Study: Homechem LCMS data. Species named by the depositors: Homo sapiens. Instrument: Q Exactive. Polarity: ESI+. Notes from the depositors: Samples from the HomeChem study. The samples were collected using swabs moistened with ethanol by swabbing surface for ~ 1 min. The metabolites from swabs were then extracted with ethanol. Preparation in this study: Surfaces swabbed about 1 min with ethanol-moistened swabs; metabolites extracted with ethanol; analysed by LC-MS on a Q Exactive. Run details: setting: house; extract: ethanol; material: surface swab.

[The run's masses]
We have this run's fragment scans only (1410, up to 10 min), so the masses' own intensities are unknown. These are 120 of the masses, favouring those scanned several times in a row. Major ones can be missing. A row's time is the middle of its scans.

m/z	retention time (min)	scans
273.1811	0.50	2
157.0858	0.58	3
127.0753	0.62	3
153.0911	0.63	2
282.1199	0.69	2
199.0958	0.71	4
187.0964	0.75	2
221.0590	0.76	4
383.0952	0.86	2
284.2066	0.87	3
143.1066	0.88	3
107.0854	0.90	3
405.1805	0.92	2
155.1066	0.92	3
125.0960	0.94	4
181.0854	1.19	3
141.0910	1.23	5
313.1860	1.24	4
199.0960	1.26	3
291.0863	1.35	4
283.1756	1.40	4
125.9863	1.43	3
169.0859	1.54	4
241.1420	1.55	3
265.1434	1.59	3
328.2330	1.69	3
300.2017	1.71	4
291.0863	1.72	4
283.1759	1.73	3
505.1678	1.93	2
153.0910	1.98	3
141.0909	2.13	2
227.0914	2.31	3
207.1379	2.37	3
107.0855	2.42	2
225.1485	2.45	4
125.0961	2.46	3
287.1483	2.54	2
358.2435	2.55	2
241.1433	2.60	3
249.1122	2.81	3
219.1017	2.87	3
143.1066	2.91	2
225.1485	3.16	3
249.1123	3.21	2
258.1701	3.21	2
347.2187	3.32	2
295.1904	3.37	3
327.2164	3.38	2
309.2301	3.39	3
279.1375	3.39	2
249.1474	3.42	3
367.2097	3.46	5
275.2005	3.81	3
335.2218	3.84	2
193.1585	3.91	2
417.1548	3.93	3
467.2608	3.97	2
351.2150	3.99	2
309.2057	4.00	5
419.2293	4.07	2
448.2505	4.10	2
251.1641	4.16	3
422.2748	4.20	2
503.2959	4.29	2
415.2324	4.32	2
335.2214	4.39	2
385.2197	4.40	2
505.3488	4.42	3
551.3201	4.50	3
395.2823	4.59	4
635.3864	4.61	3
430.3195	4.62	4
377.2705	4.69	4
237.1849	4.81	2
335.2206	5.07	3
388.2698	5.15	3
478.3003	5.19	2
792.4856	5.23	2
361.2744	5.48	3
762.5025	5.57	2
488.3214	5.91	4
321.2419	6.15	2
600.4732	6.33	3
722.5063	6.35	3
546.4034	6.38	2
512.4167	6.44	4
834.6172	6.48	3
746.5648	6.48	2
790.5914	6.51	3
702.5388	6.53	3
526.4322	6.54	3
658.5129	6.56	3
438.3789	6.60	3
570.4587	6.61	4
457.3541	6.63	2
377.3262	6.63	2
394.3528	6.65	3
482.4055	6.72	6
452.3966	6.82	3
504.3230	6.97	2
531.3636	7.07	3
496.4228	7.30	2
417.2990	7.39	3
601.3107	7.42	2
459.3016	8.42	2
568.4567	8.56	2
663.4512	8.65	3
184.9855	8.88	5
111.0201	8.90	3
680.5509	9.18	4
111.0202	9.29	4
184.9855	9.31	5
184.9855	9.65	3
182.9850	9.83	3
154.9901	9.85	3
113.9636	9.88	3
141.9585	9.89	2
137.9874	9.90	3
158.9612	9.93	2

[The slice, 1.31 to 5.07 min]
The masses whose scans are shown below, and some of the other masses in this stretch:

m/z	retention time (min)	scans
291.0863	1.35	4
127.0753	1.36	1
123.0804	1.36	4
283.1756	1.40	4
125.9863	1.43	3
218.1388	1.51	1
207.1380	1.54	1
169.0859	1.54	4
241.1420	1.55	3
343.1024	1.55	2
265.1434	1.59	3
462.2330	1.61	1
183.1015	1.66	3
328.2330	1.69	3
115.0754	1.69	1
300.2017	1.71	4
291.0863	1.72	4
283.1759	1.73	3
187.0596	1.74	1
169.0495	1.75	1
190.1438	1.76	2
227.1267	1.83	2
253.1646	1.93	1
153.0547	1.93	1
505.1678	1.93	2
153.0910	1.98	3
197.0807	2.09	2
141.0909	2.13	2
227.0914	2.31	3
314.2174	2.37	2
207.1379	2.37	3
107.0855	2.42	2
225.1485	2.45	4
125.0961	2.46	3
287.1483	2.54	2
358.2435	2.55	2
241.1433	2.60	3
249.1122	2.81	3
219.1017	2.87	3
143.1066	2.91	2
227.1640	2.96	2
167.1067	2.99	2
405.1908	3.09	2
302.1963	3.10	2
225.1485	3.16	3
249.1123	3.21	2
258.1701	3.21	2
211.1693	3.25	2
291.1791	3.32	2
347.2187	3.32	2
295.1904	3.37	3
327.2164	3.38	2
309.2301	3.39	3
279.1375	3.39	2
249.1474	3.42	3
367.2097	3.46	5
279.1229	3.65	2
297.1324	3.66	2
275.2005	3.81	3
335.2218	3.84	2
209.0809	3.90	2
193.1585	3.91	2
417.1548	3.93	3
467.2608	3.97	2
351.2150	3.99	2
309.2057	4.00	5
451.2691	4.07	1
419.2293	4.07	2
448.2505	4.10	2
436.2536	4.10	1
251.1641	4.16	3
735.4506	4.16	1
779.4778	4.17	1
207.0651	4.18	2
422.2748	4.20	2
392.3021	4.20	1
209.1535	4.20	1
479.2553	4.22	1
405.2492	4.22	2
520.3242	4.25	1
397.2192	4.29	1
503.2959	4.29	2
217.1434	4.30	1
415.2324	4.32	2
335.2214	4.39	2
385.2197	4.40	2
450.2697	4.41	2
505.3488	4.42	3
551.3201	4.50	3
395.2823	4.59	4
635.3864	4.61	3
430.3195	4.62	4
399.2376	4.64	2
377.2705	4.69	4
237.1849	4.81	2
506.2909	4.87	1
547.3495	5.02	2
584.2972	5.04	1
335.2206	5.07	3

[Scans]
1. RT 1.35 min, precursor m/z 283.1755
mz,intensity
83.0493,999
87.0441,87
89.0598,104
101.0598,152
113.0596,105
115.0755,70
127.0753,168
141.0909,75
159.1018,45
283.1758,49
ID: C12H27O7+; most likely C12H26O7 as [M+H]+. No structure assigned. Confidence 0.96.
Peak assignments: 283.1758 C12H27O7+ precursor; 141.0909 C8H13O2+; 127.0753 C7H11O2+; 115.0755 C6H11O2+; 113.0596 C6H9O2+; 101.0598 C5H9O2+; 89.0598 C4H9O2+ loss of C8H18O5; 87.0441 C4H7O2+; 83.0493 C5H7O+

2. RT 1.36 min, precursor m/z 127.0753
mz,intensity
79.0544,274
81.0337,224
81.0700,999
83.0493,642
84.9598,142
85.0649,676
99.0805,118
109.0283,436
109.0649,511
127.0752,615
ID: Ion formula C7H11O2+; adduct and structure open. Confidence 1.00.
Peak assignments: 127.0752 C7H11O2+ precursor; 109.0649 C7H9O+ loss of H2O; 99.0805 C6H11O+ loss of CO; 85.0649 C5H9O+ loss of C2H2O; 83.0493 C5H7O+ loss of C2H4O; 81.0700 C6H9+ loss of CH2O2; 81.0337 C5H5O+ loss of C2H6O; 79.0544 C6H7+ loss of CH4O2

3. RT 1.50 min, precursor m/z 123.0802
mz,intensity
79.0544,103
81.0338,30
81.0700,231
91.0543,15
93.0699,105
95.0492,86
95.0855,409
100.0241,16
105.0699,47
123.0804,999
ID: Ion formula C8H11O+; adduct and structure open. Confidence 1.00.
Peak assignments: 123.0804 C8H11O+ precursor; 105.0699 C8H9+ loss of H2O; 95.0855 C7H11+ loss of CO; 95.0492 C6H7O+ loss of C2H4; 93.0699 C7H9+ loss of CH2O; 81.0700 C6H9+ loss of C2H2O; 81.0338 C5H5O+ loss of C3H6; 79.0544 C6H7+ loss of C2H4O

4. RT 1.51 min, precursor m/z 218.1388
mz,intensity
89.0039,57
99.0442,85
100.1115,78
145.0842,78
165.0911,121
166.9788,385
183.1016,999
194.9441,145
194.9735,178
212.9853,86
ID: Ion formula C10H20NO4+; adduct and structure open. Confidence 0.98.
Chance of each structure for C10H16O4 [M+NH4]+: 3-(2-hydroxy-3-methyloxolan-2-yl)-3-methyloxolan-2-one, CC1CCOC1(O)C1(C)CCOC1=O, p=0.12; 4-(2,2-dimethyl-5-oxooxolan-3-yl)butanoic acid, CC1(C)OC(=O)CC1CCCC(=O)O, p=0.05; none of these, p=0.83
Peak assignments: 183.1016 C10H15O3+ loss of H2O + NH3; 165.0911 C10H13O2+ loss of 2 H2O + NH3; 99.0442 C5H7O2+ loss of C5H13NO2

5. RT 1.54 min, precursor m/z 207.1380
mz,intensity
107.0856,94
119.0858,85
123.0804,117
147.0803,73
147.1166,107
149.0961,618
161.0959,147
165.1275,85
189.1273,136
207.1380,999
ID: Ion formula C13H19O2+; adduct and structure open. Confidence 1.00.
Peak assignments: 207.1380 C13H19O2+ precursor; 189.1273 C13H17O+ loss of H2O; 165.1275 C11H17O+ loss of C2H2O; 161.0959 C11H13O+ loss of C2H6O; 149.0961 C10H13O+ loss of C3H6O; 147.1166 C11H15+ loss of C2H4O2; 147.0803 C10H11O+ loss of C3H8O; 123.0804 C8H11O+ loss of C5H8O; 119.0858 C9H11+ loss of C4H8O2; 107.0856 C8H11+ loss of C5H8O2

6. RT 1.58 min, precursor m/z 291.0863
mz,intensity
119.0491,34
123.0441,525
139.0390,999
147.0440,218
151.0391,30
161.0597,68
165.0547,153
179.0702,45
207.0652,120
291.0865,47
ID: C15H14O6, seen as [M+H]+. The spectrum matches epicatechin, Oc1cc(O)c2c(c1)OC(c1ccc(O)c(O)c1)C(O)C2 (MSI level 2). The isomer 3`,4,4`,5,7-Pentahydroxyflavan (Oc1cc(O)c2c(c1)OC(c1ccc(O)c(O)c1)CC2O) fits about as well.
Peak assignments: 291.0865 C15H15O6+ precursor; 207.0652 C11H11O4+ loss of C4H4O2; 179.0702 C10H11O3+ loss of C5H4O3; 165.0547 C9H9O3+ loss of C6H6O3; 161.0597 C10H9O2+ loss of C5H6O4; 151.0391 C8H7O3+ loss of C7H8O3; 147.0440 C9H7O2+ loss of C6H8O4; 139.0390 C7H7O3+ loss of C8H8O3; 123.0441 C7H7O2+ loss of C8H8O4; 119.0491 C8H7O+ loss of C7H8O5

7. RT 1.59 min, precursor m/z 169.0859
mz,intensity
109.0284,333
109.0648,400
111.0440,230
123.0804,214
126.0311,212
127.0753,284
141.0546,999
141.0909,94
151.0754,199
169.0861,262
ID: Ion formula C9H13O3+; adduct and structure open. Confidence 1.00.
Peak assignments: 169.0861 C9H13O3+ precursor; 151.0754 C9H11O2+ loss of H2O; 141.0909 C8H13O2+ loss of CO; 141.0546 C7H9O3+ loss of C2H4; 127.0753 C7H11O2+ loss of C2H2O; 126.0311 C6H6O3+•; 123.0804 C8H11O+ loss of CH2O2; 111.0440 C6H7O2+ loss of C3H6O; 109.0648 C7H9O+ loss of C2H4O2; 109.0284 C6H5O2+ loss of C3H8O

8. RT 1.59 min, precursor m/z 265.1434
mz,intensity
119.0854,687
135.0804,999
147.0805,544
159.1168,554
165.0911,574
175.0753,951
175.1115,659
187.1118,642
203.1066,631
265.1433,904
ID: Ion formula C15H21O4+; adduct and structure open. Confidence 1.00.
Peak assignments: 265.1433 C15H21O4+ precursor; 203.1066 C13H15O2+ loss of C2H6O2; 187.1118 C13H15O+ loss of C2H6O3; 175.1115 C12H15O+ loss of C3H6O3; 175.0753 C11H11O2+ loss of C4H10O2; 165.0911 C10H13O2+ loss of C5H8O2; 159.1168 C12H15+ loss of C3H6O4; 147.0805 C10H11O+ loss of C5H10O3; 135.0804 C9H11O+ loss of C6H10O3; 119.0854 C9H11+ loss of C6H10O4

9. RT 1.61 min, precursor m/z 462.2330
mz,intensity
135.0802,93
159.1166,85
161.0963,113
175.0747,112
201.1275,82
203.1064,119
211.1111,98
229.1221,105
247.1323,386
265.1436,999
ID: C21H36NO10+; most likely C21H32O10 as [M+NH4]+. No structure assigned. Confidence 0.95. Likely class: Prenol lipids.
Chance of each structure for C21H32O10 [M+NH4]+: dihydrophaseic acid 4-O-glucoside, CC(C=CC1(O)C2(C)COC1(C)CC(OC1OC(CO)C(O)C(O)C1O)C2)=CC(=O)O, p=0.26; CC1C2(OC3OC(CO)C(O)C(O)C3O)CC34CC(=O)OC3(CC(O)C4C)C1(C)CO2, p=0.05; none of these, p=0.69
Peak assignments: 265.1436 C15H21O4+ loss of C6H15NO6; 247.1323 C15H19O3+; 229.1221 C15H17O2+; 211.1111 C15H15O+; 203.1064 C13H15O2+; 201.1275 C14H17O+; 175.0747 C11H11O2+; 161.0963 C11H13O+; 159.1166 C12H15+; 135.0802 C9H11O+

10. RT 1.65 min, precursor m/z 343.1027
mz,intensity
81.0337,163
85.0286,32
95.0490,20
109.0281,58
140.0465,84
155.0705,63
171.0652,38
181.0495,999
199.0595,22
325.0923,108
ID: Ion formula C15H19O9+; adduct and structure open. Confidence 1.00.
Peak assignments: 325.0923 C15H17O8+ loss of H2O; 181.0495 C9H9O4+ loss of C6H10O5; 155.0705 C8H11O3+ loss of C7H8O6; 109.0281 C6H5O2+; 81.0337 C5H5O+

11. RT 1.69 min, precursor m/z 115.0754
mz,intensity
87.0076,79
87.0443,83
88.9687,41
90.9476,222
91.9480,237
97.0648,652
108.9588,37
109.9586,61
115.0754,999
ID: C6H11O2+; most likely C6H10O2 as [M+H]+. No structure assigned. Confidence 0.94.
Chance of each structure for C6H10O2 [M+H]+: 2-Hexenoic acid, CCCC=CC(=O)O, p=0.13; Hexane-2,5-dione, CC(=O)CCC(C)=O, p=0.07; 4-Methyl-2-pentenoic acid, CC(C)C=CC(=O)O, p=0.04; 5-Hexanolide, CC1CCCC(=O)O1, p=0.04; Cyclopentanecarboxylic acid, O=C(O)C1CCCC1, p=0.03; none of these, p=0.69
Peak assignments: 115.0754 C6H11O2+ precursor; 97.0648 C6H9O+ loss of H2O; 87.0443 C4H7O2+ loss of C2H4

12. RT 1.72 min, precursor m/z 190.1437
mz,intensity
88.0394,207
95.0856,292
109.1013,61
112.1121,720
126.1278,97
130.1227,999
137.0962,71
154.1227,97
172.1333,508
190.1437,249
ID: C9H20NO3+; most likely C9H19NO3 as [M+H]+. No structure assigned. Confidence 0.99.
Chance of each structure for C9H19NO3 [M+H]+: CCCCCC(O)C(N)CC(=O)O (in silico), p=0.19; CCCCC(O)CC(N)CC(=O)O (in silico), p=0.03; none of these, p=0.78
Peak assignments: 190.1437 C9H20NO3+ precursor; 172.1333 C9H18NO2+ loss of H2O; 154.1227 C9H16NO+ loss of 2 H2O; 137.0962 C9H13O+ loss of 2 H2O + NH3; 130.1227 C7H16NO+ loss of C2H4O2; 126.1278 C8H16N+ loss of CH2O2 + H2O; 112.1121 C7H14N+ loss of C2H6O3; 109.1013 C8H13+; 95.0856 C7H11+; 88.0394 C3H6NO2+ loss of C6H14O

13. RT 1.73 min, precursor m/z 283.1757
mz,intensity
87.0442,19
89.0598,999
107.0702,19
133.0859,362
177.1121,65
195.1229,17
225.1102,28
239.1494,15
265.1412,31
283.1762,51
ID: C12H26O7, seen as [M+H]+. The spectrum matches Hexaethylene glycol, OCCOCCOCCOCCOCCOCCO (MSI level 2). Class: Organooxygen compounds.
Peak assignments: 283.1762 C12H27O7+ precursor; 239.1494 C10H23O6+ loss of C2H4O; 195.1229 C8H19O5+ (piece *OCCOCCOCCOCCO); 177.1121 C8H17O4+ (piece *CCOCCOCCOCCO); 133.0859 C6H13O3+ (piece *CCOCCOCCO); 89.0598 C4H9O2+ (piece *CCOCCO); 87.0442 C4H7O2+

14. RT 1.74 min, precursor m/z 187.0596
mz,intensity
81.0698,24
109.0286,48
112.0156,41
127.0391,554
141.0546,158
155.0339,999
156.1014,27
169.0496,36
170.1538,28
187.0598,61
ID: C8H11O5+; most likely C8H10O5 as [M+H]+. No structure assigned. Confidence 0.96.
Chance of each structure for C8H10O5 [M+H]+: 5,6-dimethoxybenzene-1,2,4-triol, COc1c(O)cc(O)c(O)c1OC, p=0.08; 3,6-dimethoxybenzene-1,2,4-triol, COc1cc(O)c(OC)c(O)c1O (in silico), p=0.07; 2,4-dimethoxybenzene-1,3,5-triol, COc1c(O)cc(O)c(OC)c1O, p=0.04; 4R-Talactone B, COC(=O)CC1=C(O)C(=O)OC1C, p=0.04; none of these, p=0.77
Peak assignments: 187.0598 C8H11O5+ precursor; 155.0339 C7H7O4+ loss of CH4O; 141.0546 C7H9O3+ loss of CH2O2; 127.0391 C6H7O3+ loss of C2H4O2; 109.0286 C6H5O2+ loss of C2H6O3

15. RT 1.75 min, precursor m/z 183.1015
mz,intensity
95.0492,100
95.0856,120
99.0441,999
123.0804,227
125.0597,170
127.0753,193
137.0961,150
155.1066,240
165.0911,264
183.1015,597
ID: Ion formula C10H15O3+; adduct and structure open. Confidence 1.00.
Peak assignments: 183.1015 C10H15O3+ precursor; 165.0911 C10H13O2+ loss of H2O; 155.1066 C9H15O2+ loss of CO; 137.0961 C9H13O+ loss of CH2O2; 127.0753 C7H11O2+ loss of C3H4O; 125.0597 C7H9O2+ loss of C3H6O; 123.0804 C8H11O+ loss of C2H4O2; 99.0441 C5H7O2+ loss of C5H8O; 95.0856 C7H11+ loss of C3H4O3; 95.0492 C6H7O+ loss of C4H8O2

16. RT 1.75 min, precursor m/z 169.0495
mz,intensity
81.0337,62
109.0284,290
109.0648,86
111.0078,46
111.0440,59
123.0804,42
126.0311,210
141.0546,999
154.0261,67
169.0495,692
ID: Appears at about the same time as scan 14, and together they fit one molecule, C8H10O5, as [M+H]+ there and [M+H-H2O]+ here. So this ion is probably C8H9O4+.
Peak assignments: 169.0495 C8H9O4+ precursor; 141.0546 C7H9O3+ loss of CO; 126.0311 C6H6O3+•; 111.0440 C6H7O2+ loss of C2H2O2; 111.0078 C5H3O3+ loss of C3H6O; 109.0284 C6H5O2+ loss of C2H4O2; 81.0337 C5H5O+ loss of C3H4O3

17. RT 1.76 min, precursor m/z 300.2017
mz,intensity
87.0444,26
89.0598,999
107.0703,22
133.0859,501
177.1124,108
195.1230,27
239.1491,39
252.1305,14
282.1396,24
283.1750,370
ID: Elutes with scan 13, and the two masses fit one molecule, C12H26O7, as [M+H]+ there and [M+NH4]+ here. C12H26O7, seen as [M+NH4]+; assigned to Hexaethylene glycol, OCCOCCOCCOCCOCCOCCO. Confidence 0.95. Likely class: Organooxygen compounds.
Chance of each structure for C12H26O7 [M+NH4]+: Hexaethylene glycol, OCCOCCOCCOCCOCCOCCO, p=0.95; none of these, p=0.05
Peak assignments: 283.1750 C12H27O7+ loss of NH3; 133.0859 C6H13O3+ (piece *CCOCCOCCO); 89.0598 C4H9O2+ (piece *CCOCCO)

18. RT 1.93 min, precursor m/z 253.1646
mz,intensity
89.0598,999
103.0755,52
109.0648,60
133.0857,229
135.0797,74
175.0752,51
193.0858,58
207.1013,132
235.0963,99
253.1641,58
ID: C11H25O6+; most likely C11H24O6 as [M+H]+. No structure assigned. Confidence 0.94.
Chance of each structure for C11H24O6 [M+H]+: OCCCOCCOCCOCCOCCO (in silico), p=0.09; CC(O)COCCOCCOCCOCCO, p=0.05; 2,5,8,11,14-Pentaoxahexadecan-16-ol, COCCOCCOCCOCCOCCO, p=0.04; CC(CO)OCCOCCOCCOCCO (in silico), p=0.04; none of these, p=0.78
Peak assignments: 253.1641 C11H25O6+ precursor; 135.0797 C9H11O+; 133.0857 C6H13O3+ loss of C5H12O3; 109.0648 C7H9O+; 103.0755 C5H11O2+ loss of C6H14O4; 89.0598 C4H9O2+ loss of C7H16O4

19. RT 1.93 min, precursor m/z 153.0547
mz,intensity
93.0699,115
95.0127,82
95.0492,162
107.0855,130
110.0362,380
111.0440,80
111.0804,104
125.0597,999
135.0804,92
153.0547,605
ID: Ion formula C8H9O3+; adduct and structure open. May be an in-source fragment. Confidence 1.00.
Peak assignments: 153.0547 C8H9O3+ precursor; 125.0597 C7H9O2+ loss of CO; 111.0440 C6H7O2+ loss of C2H2O; 110.0362 C6H6O2+•; 95.0492 C6H7O+ loss of C2H2O2; 95.0127 C5H3O2+ loss of C3H6O

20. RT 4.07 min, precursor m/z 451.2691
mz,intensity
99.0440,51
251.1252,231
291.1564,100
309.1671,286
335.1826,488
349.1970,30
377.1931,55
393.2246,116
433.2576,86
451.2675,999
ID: Mass differences fit H2O to 433.2576. By mass alone: 99.0440 C5H7O2+.

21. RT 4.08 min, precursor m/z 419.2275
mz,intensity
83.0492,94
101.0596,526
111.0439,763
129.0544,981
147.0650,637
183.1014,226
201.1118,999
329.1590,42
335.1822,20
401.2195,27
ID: Tentatively (AA-BD)2 linear, O=C(O)CCCCC(=O)OCCCCOC(=O)CCCCC(=O)OCCCCO (C20H34O9, [M+H]+). Confidence 0.61. Likely class: Hydroxy acids and derivatives.
Chance of each structure for C20H34O9 [M+H]+: (AA-BD)2 linear, O=C(O)CCCCC(=O)OCCCCOC(=O)CCCCC(=O)OCCCCO, p=0.61; none of these, p=0.39
Peak assignments: 329.1590 C16H25O7+ loss of C4H10O2; 201.1118 C10H17O4+; 183.1014 C10H15O3+; 147.0650 C6H11O4+; 129.0544 C6H9O3+; 111.0439 C6H7O2+; 101.0596 C5H9O2+; 83.0492 C5H7O+

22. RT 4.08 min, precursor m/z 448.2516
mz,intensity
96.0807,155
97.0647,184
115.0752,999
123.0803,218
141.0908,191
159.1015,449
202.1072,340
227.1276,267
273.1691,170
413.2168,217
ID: By mass alone: 159.1015 C8H15O3+, 141.0908 C8H13O2+, 123.0803 C8H11O+, 115.0752 C6H11O2+, 97.0647 C6H9O+, 96.0807 C6H10N+. Ranked ion formulas (unconfirmed): C19H39NNaO9+, score 0.13.

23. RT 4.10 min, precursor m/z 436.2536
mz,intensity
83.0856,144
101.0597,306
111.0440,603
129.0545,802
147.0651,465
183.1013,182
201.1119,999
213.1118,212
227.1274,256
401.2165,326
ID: Tentatively (AA-BD)2 linear, O=C(O)CCCCC(=O)OCCCCOC(=O)CCCCC(=O)OCCCCO (C20H34O9, [M+NH4]+). Confidence 0.60.
Chance of each structure for C20H34O9 [M+NH4]+: (AA-BD)2 linear, O=C(O)CCCCC(=O)OCCCCOC(=O)CCCCC(=O)OCCCCO, p=0.60; none of these, p=0.40
Peak assignments: 401.2165 C20H33O8+ loss of H2O + NH3; 227.1274 C12H19O4+; 213.1118 C11H17O4+; 201.1119 C10H17O4+; 183.1013 C10H15O3+; 147.0651 C6H11O4+; 129.0545 C6H9O3+; 111.0440 C6H7O2+; 101.0597 C5H9O2+; 83.0856 C6H11+

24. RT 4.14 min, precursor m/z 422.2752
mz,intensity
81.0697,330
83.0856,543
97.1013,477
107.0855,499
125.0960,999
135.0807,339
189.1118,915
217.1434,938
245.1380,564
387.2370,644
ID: Mass differences fit H2O + NH3 to 387.2370. Ranked ion formulas (unconfirmed): C20H40NO8+, score 0.86. Assuming C20H40NO8+: peaks explained: 387.2370 C20H35O7+, 245.1380 C12H21O5+, 217.1434 C11H21O4+, 189.1118 C9H17O4+, 135.0807 C9H11O+, 125.0960 C8H13O+, 107.0855 C8H11+, 97.1013 C7H13+, 83.0856 C6H11+, 81.0697 C6H9+.

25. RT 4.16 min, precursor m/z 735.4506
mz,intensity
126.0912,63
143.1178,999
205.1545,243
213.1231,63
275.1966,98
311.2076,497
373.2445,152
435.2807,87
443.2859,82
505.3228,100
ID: By mass alone: 143.1178 C7H15N2O+, 126.0912 C7H12NO+. Ranked ion formulas (unconfirmed): C36H64N4NaO10+, score 0.10.

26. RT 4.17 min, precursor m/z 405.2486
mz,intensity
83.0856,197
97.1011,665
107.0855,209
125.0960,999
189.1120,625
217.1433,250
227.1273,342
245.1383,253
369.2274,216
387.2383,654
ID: Ion formula probably C20H37O8+.
Peak assignments: 387.2383 C20H35O7+ loss of H2O; 369.2274 C20H33O6+ loss of 2 H2O; 245.1383 C12H21O5+ loss of C8H16O3; 227.1273 C12H19O4+ loss of C8H18O4; 217.1433 C11H21O4+ loss of C9H16O4; 189.1120 C9H17O4+; 125.0960 C8H13O+; 107.0855 C8H11+; 97.1011 C7H13+; 83.0856 C6H11+

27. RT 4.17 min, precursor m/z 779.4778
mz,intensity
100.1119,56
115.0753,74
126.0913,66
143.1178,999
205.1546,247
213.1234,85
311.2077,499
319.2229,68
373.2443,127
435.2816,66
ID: By mass alone: 143.1178 C7H15N2O+, 126.0913 C7H12NO+, 115.0753 C6H11O2+, 100.1119 C6H14N+.

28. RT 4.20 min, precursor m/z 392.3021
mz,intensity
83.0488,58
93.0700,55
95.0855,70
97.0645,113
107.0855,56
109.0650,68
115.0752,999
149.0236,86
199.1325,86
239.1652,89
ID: By mass alone: 115.0752 C6H11O2+, 109.0650 C7H9O+, 107.0855 C8H11+, 97.0645 C6H9O+, 95.0855 C7H11+, 93.0700 C7H9+, 83.0488 C5H7O+. Ranked ion formulas (unconfirmed): C20H42NO6+, score 0.37.

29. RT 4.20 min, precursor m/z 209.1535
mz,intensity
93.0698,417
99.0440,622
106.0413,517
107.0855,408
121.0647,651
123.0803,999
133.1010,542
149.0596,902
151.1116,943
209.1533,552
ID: C13H21O2+; most likely C13H20O2 as [M+H]+. No structure assigned. Confidence 0.83.
Peak assignments: 209.1533 C13H21O2+ precursor; 151.1116 C10H15O+ loss of C3H6O; 133.1010 C10H13+ loss of C3H8O2; 123.0803 C8H11O+ loss of C5H10O; 121.0647 C8H9O+ loss of C5H12O; 107.0855 C8H11+ loss of C5H10O2; 106.0413 C7H6O+•; 99.0440 C5H7O2+ loss of C8H14; 93.0698 C7H9+ loss of C6H12O2

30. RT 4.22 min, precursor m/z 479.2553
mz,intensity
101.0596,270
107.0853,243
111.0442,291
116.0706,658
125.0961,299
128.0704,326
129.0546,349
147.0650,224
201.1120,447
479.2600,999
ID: By mass alone: 129.0546 C6H9O3+, 128.0704 C6H10NO2+, 125.0961 C8H13O+, 116.0706 C5H10NO2+, 111.0442 C6H7O2+, 107.0853 C8H11+, 101.0596 C5H9O2+. Ranked ion formulas (unconfirmed): C28H35N2O5+, score 0.11.

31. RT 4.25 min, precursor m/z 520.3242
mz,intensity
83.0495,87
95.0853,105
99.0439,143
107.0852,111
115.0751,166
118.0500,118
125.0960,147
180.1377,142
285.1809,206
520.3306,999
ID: By mass alone: 125.0960 C8H13O+, 118.0500 C4H8NO3+, 115.0751 C6H11O2+, 107.0852 C8H11+, 99.0439 C5H7O2+, 95.0853 C7H11+, 83.0495 C5H7O+.

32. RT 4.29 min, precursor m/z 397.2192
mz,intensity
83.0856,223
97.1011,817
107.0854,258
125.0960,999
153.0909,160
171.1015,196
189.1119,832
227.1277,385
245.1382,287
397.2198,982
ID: Ion formula probably C19H34NaO7+. This ion alone may not settle the call. Confidence 0.70.
Peak assignments: 397.2198 C19H34NaO7+ precursor; 245.1382 C12H21O5+ loss of C7H13NaO2; 227.1277 C12H19O4+ loss of C7H15NaO3; 189.1119 C9H17O4+; 171.1015 C9H15O3+; 153.0909 C9H13O2+; 125.0960 C8H13O+; 107.0854 C8H11+; 97.1011 C7H13+; 83.0856 C6H11+

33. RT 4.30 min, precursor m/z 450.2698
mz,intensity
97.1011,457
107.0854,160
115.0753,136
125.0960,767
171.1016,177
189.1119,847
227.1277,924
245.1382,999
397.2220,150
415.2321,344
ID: Ion formula probably C21H40NO9+.
Peak assignments: 415.2321 C21H35O8+ loss of H2O + NH3; 397.2220 C21H33O7+ loss of 2 H2O + NH3; 245.1382 C12H21O5+; 227.1277 C12H19O4+; 189.1119 C9H17O4+; 171.1016 C9H15O3+; 125.0960 C8H13O+; 115.0753 C6H11O2+; 107.0854 C8H11+; 97.1011 C7H13+

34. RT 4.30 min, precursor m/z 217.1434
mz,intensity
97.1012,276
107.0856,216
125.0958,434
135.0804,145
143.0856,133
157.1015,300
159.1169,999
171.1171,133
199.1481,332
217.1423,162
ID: C11H21O4+; most likely C11H20O4 as [M+H]+. No structure assigned.

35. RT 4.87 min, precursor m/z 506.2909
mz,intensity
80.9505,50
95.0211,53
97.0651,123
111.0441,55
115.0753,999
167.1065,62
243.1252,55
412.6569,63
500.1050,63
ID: By mass alone: 115.0753 C6H11O2+, 111.0441 C6H7O2+, 97.0651 C6H9O+. Ranked ion formulas (unconfirmed): C31H40NO5+, score 0.30.

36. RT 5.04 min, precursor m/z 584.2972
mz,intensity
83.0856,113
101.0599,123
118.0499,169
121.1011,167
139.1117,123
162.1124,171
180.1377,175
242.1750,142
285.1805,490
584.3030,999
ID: By mass alone: 162.1124 C7H16NO3+, 139.1117 C9H15O+, 121.1011 C9H13+, 118.0499 C4H8NO3+, 101.0599 C5H9O2+, 83.0856 C6H11+.

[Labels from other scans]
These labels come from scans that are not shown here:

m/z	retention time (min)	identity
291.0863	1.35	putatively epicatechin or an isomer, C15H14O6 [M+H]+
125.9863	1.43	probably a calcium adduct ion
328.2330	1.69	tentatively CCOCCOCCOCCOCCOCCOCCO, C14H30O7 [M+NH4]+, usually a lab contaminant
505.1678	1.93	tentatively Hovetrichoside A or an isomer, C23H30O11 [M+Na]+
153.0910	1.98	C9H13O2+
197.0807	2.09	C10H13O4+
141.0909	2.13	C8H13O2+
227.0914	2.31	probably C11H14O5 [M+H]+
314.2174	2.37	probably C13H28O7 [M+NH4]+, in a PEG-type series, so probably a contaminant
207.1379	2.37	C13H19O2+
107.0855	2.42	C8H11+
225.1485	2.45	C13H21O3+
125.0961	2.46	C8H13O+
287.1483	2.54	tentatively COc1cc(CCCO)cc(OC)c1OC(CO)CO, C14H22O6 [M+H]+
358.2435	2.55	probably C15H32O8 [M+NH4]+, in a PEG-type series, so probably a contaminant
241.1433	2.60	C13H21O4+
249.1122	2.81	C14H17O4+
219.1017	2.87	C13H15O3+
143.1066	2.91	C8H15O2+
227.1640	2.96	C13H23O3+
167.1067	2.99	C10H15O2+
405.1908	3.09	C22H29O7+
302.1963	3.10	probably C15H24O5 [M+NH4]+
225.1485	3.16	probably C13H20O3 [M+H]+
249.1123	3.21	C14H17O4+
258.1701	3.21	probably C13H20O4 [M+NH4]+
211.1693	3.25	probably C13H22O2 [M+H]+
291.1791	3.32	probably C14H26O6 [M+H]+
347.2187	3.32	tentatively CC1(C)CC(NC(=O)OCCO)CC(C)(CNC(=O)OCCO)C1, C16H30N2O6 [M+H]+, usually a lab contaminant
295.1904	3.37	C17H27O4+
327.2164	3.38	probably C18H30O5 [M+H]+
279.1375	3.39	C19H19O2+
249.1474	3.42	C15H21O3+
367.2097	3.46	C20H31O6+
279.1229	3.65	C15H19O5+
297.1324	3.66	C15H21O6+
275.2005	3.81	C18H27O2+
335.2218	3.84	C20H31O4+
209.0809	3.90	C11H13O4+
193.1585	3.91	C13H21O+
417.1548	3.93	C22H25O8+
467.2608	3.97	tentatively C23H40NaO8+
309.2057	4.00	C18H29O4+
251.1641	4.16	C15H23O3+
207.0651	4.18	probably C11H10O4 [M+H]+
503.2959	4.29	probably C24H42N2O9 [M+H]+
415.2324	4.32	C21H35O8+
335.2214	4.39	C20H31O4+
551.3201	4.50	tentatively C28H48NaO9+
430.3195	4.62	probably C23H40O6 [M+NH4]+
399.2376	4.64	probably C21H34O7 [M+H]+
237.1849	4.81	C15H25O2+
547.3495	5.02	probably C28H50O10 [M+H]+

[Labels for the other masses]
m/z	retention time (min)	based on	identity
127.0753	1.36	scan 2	C7H11O2+
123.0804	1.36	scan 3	C8H11O+
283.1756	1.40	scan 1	probably C12H26O7 [M+H]+
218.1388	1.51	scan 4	C10H20NO4+
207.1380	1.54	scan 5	C13H19O2+
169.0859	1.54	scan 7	C9H13O3+
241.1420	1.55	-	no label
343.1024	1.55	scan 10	C15H19O9+
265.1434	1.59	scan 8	C15H21O4+
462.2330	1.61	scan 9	probably C21H32O10 [M+NH4]+
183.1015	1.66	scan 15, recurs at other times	C10H15O3+ (perhaps background, or a peak's tail)
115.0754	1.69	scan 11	probably C6H10O2 [M+H]+
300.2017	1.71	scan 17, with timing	probably [M+NH4]+ of the molecule that gives 283.1759 (putatively Hexaethylene glycol), usually a lab contaminant
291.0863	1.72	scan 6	putatively epicatechin or an isomer, C15H14O6 [M+H]+
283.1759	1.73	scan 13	putatively Hexaethylene glycol, C12H26O7 [M+H]+, usually a lab contaminant
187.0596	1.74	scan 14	probably C8H10O5 [M+H]+
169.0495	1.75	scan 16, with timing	probably [M+H-H2O]+ of the molecule that gives 187.0596 (C8H10O5)
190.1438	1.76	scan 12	probably C9H19NO3 [M+H]+
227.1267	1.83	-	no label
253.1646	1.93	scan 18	probably C11H24O6 [M+H]+, in a PEG-type series, so probably a contaminant
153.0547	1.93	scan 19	C8H9O3+
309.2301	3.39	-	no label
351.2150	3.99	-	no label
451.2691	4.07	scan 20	no label
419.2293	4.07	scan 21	tentatively (AA-BD)2 linear, C20H34O9 [M+H]+, usually a lab contaminant
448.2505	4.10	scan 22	no label
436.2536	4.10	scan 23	tentatively (AA-BD)2 linear, C20H34O9 [M+NH4]+, usually a lab contaminant
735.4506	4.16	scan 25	no label
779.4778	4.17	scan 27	no label
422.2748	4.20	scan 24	no label
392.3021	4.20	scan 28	no label
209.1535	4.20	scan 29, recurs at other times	probably C13H20O2 [M+H]+ (perhaps background, or a peak's tail)
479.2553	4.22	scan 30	no label
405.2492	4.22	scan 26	tentatively C20H37O8+
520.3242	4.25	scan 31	no label
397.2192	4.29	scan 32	tentatively C19H34NaO7+
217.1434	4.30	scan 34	probably C11H20O4 [M+H]+
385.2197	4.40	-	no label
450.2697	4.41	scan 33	tentatively C21H40NO9+
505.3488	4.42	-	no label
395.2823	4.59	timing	probably [M+H-H2O]+ of the molecule that gives 430.3195 (C23H40O6)
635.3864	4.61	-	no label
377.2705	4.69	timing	probably [M+H-2H2O]+ of the molecule that gives 430.3195 (C23H40O6)
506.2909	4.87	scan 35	no label
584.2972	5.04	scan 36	no label
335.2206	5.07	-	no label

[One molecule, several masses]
- At 1.73 min, 2 masses probably come from one molecule, putatively Hexaethylene glycol (C12H26O7), usually a lab contaminant: 283.1759 [M+H]+ and 300.2017 [M+NH4]+.
- At 1.74 min, 2 masses probably come from one molecule, C8H10O5: 187.0596 [M+H]+ and 169.0495 [M+H-H2O]+.
- At 4.62 min, 3 masses probably come from one molecule, C23H40O6: 430.3195 [M+NH4]+, 395.2823 [M+H-H2O]+ and 377.2705 [M+H-2H2O]+.